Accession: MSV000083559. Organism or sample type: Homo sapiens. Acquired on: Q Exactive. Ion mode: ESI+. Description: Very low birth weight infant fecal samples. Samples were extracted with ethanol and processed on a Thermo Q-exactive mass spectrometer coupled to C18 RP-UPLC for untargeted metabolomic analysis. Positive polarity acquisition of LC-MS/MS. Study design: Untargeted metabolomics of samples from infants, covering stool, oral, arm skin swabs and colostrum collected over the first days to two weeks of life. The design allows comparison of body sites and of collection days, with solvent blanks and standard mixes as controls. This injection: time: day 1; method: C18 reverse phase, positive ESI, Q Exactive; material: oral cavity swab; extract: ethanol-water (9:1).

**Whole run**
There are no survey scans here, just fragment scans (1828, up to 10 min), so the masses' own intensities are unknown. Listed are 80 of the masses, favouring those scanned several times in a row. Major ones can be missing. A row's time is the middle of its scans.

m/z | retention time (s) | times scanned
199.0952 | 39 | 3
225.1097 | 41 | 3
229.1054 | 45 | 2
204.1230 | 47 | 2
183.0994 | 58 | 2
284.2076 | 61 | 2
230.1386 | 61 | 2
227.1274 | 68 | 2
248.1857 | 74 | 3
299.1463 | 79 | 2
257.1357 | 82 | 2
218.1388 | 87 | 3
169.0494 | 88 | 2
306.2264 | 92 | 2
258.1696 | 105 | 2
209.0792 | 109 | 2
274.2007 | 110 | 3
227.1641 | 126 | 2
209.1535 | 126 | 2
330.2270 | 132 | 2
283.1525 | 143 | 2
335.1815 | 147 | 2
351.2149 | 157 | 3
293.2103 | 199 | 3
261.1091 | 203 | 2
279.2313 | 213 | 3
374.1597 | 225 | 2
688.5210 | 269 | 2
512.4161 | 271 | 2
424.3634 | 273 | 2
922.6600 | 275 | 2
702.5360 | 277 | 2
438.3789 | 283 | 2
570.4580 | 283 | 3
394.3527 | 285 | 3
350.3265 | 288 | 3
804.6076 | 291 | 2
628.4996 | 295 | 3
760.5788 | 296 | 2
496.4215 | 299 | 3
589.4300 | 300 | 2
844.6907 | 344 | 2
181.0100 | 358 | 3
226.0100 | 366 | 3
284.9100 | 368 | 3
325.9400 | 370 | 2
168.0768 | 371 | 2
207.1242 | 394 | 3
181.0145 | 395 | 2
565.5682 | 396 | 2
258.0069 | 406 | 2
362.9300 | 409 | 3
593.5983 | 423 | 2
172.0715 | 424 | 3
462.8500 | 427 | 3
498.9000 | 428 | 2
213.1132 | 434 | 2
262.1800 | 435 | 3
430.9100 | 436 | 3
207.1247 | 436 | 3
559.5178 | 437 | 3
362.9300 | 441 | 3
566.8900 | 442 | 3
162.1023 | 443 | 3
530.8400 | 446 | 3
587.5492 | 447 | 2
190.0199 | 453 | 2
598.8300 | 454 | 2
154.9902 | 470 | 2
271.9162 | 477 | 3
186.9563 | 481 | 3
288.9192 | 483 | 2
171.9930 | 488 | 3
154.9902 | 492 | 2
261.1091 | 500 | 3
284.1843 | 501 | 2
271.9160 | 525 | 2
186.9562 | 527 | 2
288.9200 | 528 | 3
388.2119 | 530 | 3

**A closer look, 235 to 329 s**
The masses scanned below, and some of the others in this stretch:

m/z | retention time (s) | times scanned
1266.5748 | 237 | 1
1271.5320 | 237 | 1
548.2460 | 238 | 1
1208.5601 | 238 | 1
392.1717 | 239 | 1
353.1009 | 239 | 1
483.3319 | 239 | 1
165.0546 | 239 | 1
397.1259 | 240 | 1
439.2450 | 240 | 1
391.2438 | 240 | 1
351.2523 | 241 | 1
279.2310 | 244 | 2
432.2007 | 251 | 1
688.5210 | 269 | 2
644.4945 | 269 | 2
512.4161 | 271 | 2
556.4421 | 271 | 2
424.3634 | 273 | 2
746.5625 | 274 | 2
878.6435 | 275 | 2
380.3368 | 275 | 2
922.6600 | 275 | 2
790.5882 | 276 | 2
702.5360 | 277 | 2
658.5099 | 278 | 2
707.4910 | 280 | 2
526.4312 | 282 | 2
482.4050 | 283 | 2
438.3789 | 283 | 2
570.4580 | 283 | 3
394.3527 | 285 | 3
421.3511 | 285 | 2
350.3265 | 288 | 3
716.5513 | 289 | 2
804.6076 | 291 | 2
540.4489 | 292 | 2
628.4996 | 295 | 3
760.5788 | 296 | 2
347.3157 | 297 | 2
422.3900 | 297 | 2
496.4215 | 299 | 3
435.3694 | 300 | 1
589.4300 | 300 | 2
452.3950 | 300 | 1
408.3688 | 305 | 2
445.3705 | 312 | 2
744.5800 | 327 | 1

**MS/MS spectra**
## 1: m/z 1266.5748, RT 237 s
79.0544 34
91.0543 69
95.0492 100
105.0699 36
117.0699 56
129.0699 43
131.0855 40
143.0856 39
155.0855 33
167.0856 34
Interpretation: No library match. No confident formula. Small ions: 155.0855 C12H11+, 143.0856 C11H11+, 131.0855 C10H11+, 129.0699 C10H9+, 117.0699 C9H9+, 105.0699 C8H9+, 91.0543 C7H7+, 79.0544 C6H7+.

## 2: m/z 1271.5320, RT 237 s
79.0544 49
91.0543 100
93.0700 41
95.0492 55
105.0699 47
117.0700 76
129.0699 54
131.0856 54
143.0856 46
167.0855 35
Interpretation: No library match. No confident formula. Small ions: 143.0856 C11H11+, 131.0856 C10H11+, 129.0699 C10H9+, 117.0700 C9H9+, 105.0699 C8H9+, 93.0700 C7H9+, 91.0543 C7H7+, 79.0544 C6H7+.

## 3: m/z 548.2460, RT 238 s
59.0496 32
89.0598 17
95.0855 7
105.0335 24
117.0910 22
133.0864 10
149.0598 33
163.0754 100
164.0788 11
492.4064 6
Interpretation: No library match. No confident formula. Small ions: 133.0864 C6H13O3+, 95.0855 C7H11+, 89.0598 C4H9O2+, 59.0496 C3H7O+.

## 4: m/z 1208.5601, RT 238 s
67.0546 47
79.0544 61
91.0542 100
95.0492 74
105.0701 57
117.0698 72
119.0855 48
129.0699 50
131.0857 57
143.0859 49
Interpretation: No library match. No confident formula. Small ions: 143.0859 C11H11+, 131.0857 C10H11+, 129.0699 C10H9+, 119.0855 C9H11+, 117.0698 C9H9+, 105.0701 C8H9+, 91.0542 C7H7+, 79.0544 C6H7+, 67.0546 C5H7+.

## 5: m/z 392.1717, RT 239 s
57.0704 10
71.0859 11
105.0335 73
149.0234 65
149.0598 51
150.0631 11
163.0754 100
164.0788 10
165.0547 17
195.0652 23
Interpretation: Ion formula probably C20H26NO7+. Confidence 0.53.
Annotated peaks:
  57.0704 C4H9+
  71.0859 C5H11+
  105.0335 C7H5O+
  149.0234 C8H5O3+
  149.0598 C9H9O2+
  163.0754 C10H11O2+
  165.0547 C9H9O3+
  195.0652 C10H11O4+

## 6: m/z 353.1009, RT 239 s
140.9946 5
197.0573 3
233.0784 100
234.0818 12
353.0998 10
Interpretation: Ion formula probably C18H18NaO6+. Confidence 0.65.
Annotated peaks:
  233.0784 C11H14NaO4+
  353.0998 C18H18NaO6+ precursor

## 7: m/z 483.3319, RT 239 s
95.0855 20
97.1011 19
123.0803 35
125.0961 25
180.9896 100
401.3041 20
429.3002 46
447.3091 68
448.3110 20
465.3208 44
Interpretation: Ion formula probably C27H47O7+. This scan alone may not settle the call. Confidence 0.87.
Annotated peaks:
  95.0855 C7H11+
  97.1011 C7H13+
  123.0803 C8H11O+
  125.0961 C8H13O+
  401.3041 C26H41O3+
  429.3002 C27H41O4+
  447.3091 C27H43O5+
  465.3208 C27H45O6+

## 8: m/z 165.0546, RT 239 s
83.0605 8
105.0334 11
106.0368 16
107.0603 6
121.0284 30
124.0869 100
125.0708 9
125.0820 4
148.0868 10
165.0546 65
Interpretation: Ion formula probably C9H9O3+. Some main peaks are unassigned, so the spectrum may be mixed.

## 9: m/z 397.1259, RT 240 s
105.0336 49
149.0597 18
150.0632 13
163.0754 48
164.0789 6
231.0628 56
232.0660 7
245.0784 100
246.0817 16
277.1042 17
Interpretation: Ion C20H22NaO7+, likely [M+Na]+ of C20H22O7; structure open. Confidence 0.71.
Annotated peaks:
  105.0336 C7H5O+
  149.0597 C9H9O2+
  163.0754 C10H11O2+
  231.0628 C11H12NaO4+
  245.0784 C12H14NaO4+
  277.1042 C13H18NaO5+

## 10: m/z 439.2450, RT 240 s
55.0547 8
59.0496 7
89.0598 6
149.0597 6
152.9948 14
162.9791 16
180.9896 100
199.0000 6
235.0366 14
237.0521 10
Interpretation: Ion C20H40O8P+, likely [M+H]+ of C20H39O8P; structure open. Confidence 0.78.
Structure candidates for C20H39O8P [M+H]+, most likely first:
  CCCCOC(=O)C(CC(=O)OCCCCO)P(=O)(OCCCC)OCCCC (in silico): 0.12
  CCCCOC(=O)C(CC(=O)OCC(O)CC)P(=O)(OCCCC)OCCCC (in silico): 0.03
  something else: 0.85
Annotated peaks:
  55.0547 C4H7+
  59.0496 C3H7O+
  89.0598 C4H9O2+
  149.0597 C9H9O2+
  152.9948 C3H6O5P+
  162.9791 C4H4O5P+
  180.9896 C4H6O6P+
  199.0000 C4H8O7P+
  235.0366 C8H12O6P+
  237.0521 C8H14O6P+

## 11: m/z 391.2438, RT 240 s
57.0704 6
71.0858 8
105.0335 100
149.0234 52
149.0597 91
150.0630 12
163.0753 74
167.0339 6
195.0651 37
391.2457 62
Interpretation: Ion formula probably C21H36NaO5+. This scan alone may not settle the call. Confidence 0.65.
Annotated peaks:
  57.0704 C4H9+
  71.0858 C5H11+
  105.0335 C7H5O+
  149.0234 C8H5O3+
  149.0597 C9H9O2+
  163.0753 C10H11O2+
  167.0339 C8H7O4+
  195.0651 C10H11O4+
  391.2457 C21H36NaO5+ precursor

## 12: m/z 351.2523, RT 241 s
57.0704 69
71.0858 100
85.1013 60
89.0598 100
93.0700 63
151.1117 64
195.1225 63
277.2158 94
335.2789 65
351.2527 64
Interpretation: Ion formula probably C19H36NaO4+. Confidence 0.84.
Annotated peaks:
  57.0704 C4H9+
  71.0858 C5H11+
  85.1013 C6H13+
  93.0700 C7H9+
  151.1117 C10H15O+
  277.2158 C18H29O2+
  351.2527 C19H36NaO4+ precursor

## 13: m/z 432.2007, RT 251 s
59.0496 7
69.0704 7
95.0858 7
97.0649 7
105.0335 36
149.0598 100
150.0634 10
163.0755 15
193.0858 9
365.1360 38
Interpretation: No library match. No confident formula. Small ions: 95.0858 C7H11+, 69.0704 C5H9+, 59.0496 C3H7O+.

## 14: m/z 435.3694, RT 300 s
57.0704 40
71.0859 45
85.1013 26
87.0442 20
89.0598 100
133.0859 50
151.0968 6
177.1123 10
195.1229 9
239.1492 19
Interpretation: Composition C24H51O6+; not identified further. Confidence 1.00. Class: Organooxygen compounds.
Annotated peaks:
  57.0704 C4H9+
  71.0859 C5H11+
  85.1013 C6H13+
  87.0442 C4H7O2+
  151.0968 C6H15O4+
  195.1229 C8H19O5+
  239.1492 C10H23O6+

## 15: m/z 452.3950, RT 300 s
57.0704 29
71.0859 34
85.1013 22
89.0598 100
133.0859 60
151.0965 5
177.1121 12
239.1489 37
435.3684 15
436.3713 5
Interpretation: [M+NH4]+ of C24H50O6; a weak lead is CCCCCCCCCCCCCCOCCOCCOCCOCCOCCO or something close to it. Confidence 0.55. Class: Organooxygen compounds.
Annotated peaks:
  57.0704 C4H9+
  71.0859 C5H11+
  85.1013 C6H13+
  151.0965 C6H15O4+
  239.1489 C10H23O6+
  435.3684 C24H51O6+

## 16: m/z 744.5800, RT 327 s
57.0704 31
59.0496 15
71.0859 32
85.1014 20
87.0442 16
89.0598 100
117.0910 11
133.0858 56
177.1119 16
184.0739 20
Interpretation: Ion C38H82NO12+, likely [M+NH4]+ of C38H78O12; structure open. Confidence 0.96. Class: Organooxygen compounds.
Structure candidates for C38H78O12 [M+NH4]+, most likely first:
  CCCCCCCCCCCCCCCCOCCOCCOCCOCCOCCOCCOCCOCCOCCOCCOCCO: 0.44
  something else: 0.56
Annotated peaks:
  57.0704 C4H9+
  59.0496 C3H7O+
  71.0859 C5H11+
  85.1014 C6H13+
  87.0442 C4H7O2+
  89.0598 C4H9O2+
  117.0910 C6H13O2+
  133.0858 C6H13O3+
  177.1119 C8H17O4+

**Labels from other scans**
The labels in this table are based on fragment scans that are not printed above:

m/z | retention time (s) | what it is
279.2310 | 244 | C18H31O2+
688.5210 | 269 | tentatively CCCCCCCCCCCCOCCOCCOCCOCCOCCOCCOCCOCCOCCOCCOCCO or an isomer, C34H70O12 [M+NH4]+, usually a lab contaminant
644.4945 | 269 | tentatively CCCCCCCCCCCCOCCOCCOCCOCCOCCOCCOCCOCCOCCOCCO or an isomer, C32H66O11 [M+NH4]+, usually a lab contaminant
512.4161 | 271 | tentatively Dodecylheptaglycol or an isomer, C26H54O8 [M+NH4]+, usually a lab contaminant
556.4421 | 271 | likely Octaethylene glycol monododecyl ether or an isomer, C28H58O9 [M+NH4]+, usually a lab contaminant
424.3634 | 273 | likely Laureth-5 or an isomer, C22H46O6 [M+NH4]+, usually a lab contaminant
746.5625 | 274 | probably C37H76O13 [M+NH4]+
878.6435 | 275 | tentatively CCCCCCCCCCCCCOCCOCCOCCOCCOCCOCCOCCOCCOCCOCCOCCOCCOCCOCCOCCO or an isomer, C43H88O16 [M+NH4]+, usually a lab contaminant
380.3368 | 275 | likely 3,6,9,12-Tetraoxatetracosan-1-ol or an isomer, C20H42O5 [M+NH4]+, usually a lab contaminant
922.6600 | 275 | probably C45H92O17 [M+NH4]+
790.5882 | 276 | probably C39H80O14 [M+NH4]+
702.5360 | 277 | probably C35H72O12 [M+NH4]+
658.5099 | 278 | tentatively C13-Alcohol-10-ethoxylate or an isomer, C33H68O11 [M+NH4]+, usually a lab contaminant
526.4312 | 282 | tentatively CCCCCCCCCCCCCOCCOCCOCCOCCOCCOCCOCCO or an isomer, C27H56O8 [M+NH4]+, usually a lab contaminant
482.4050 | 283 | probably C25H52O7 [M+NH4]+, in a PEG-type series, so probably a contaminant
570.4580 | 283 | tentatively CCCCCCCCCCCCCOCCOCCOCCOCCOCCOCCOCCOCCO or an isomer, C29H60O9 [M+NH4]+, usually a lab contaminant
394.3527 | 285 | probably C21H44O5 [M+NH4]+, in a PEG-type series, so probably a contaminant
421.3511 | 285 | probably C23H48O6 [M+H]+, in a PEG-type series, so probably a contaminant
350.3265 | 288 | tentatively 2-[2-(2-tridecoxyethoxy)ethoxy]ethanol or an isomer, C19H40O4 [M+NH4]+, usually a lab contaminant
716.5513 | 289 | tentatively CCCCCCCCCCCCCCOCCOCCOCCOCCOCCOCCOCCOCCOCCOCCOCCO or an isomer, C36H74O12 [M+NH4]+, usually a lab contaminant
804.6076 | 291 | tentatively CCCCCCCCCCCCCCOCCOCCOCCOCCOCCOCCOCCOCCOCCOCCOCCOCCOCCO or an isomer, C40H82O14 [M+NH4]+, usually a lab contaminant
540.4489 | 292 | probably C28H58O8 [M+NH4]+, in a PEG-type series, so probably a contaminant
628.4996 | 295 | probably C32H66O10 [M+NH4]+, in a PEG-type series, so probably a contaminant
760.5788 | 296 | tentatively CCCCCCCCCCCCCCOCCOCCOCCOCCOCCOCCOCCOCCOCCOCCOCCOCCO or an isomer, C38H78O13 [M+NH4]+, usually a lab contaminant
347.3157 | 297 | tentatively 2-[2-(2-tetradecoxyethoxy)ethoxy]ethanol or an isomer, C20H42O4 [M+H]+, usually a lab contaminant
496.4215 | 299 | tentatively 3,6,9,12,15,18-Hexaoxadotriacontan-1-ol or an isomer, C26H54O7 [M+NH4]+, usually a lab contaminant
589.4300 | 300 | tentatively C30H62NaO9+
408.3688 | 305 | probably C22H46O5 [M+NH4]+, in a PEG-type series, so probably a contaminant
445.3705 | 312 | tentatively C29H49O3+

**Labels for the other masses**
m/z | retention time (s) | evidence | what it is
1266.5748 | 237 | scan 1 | unlabelled
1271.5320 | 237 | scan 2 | unlabelled
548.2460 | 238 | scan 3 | unlabelled
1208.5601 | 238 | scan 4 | unlabelled
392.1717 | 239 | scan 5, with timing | probably [M+NH4]+ of the molecule that gives 397.1259 (C20H22O7)
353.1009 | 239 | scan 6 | tentatively C18H18NaO6+
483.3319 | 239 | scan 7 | tentatively C27H47O7+
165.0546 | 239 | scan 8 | tentatively C9H9O3+ (the spectrum may be mixed)
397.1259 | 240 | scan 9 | probably C20H22O7 [M+Na]+
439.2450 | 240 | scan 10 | probably C20H39O8P [M+H]+
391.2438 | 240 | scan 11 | tentatively C21H36NaO5+
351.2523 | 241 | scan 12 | tentatively C19H36NaO4+
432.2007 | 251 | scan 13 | unlabelled
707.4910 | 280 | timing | probably [M+Na]+ of the molecule that gives 702.5360 (C35H72O12)
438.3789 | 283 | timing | probably [M+NH4]+ of the molecule that gives 421.3511 (C23H48O6), in a PEG-type series, so probably a contaminant
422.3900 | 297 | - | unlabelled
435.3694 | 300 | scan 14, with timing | probably [M+H]+ of the molecule that gives 452.3950 (tentatively CCCCCCCCCCCCCCOCCOCCOCCOCCOCCO or an isomer), usually a lab contaminant
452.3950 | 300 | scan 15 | tentatively CCCCCCCCCCCCCCOCCOCCOCCOCCOCCO or an isomer, C24H50O6 [M+NH4]+, usually a lab contaminant
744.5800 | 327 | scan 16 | probably C38H78O12 [M+NH4]+

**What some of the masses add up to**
- At 240 s, 2 masses probably come from one molecule, C20H22O7: 397.1259 [M+Na]+ and 392.1717 [M+NH4]+.
- At 277 s, 2 masses probably come from one molecule, C35H72O12: 702.5360 [M+NH4]+ and 707.4910 [M+Na]+.
- At 285 s, 2 masses probably come from one molecule, C23H48O6, in a PEG-type series, so probably a contaminant: 421.3511 [M+H]+ and 438.3789 [M+NH4]+.
- At 300 s, 2 masses probably come from one molecule, tentatively CCCCCCCCCCCCCCOCCOCCOCCOCCOCCO or an isomer (C24H50O6), usually a lab contaminant: 452.3950 [M+NH4]+ and 435.3694 [M+H]+.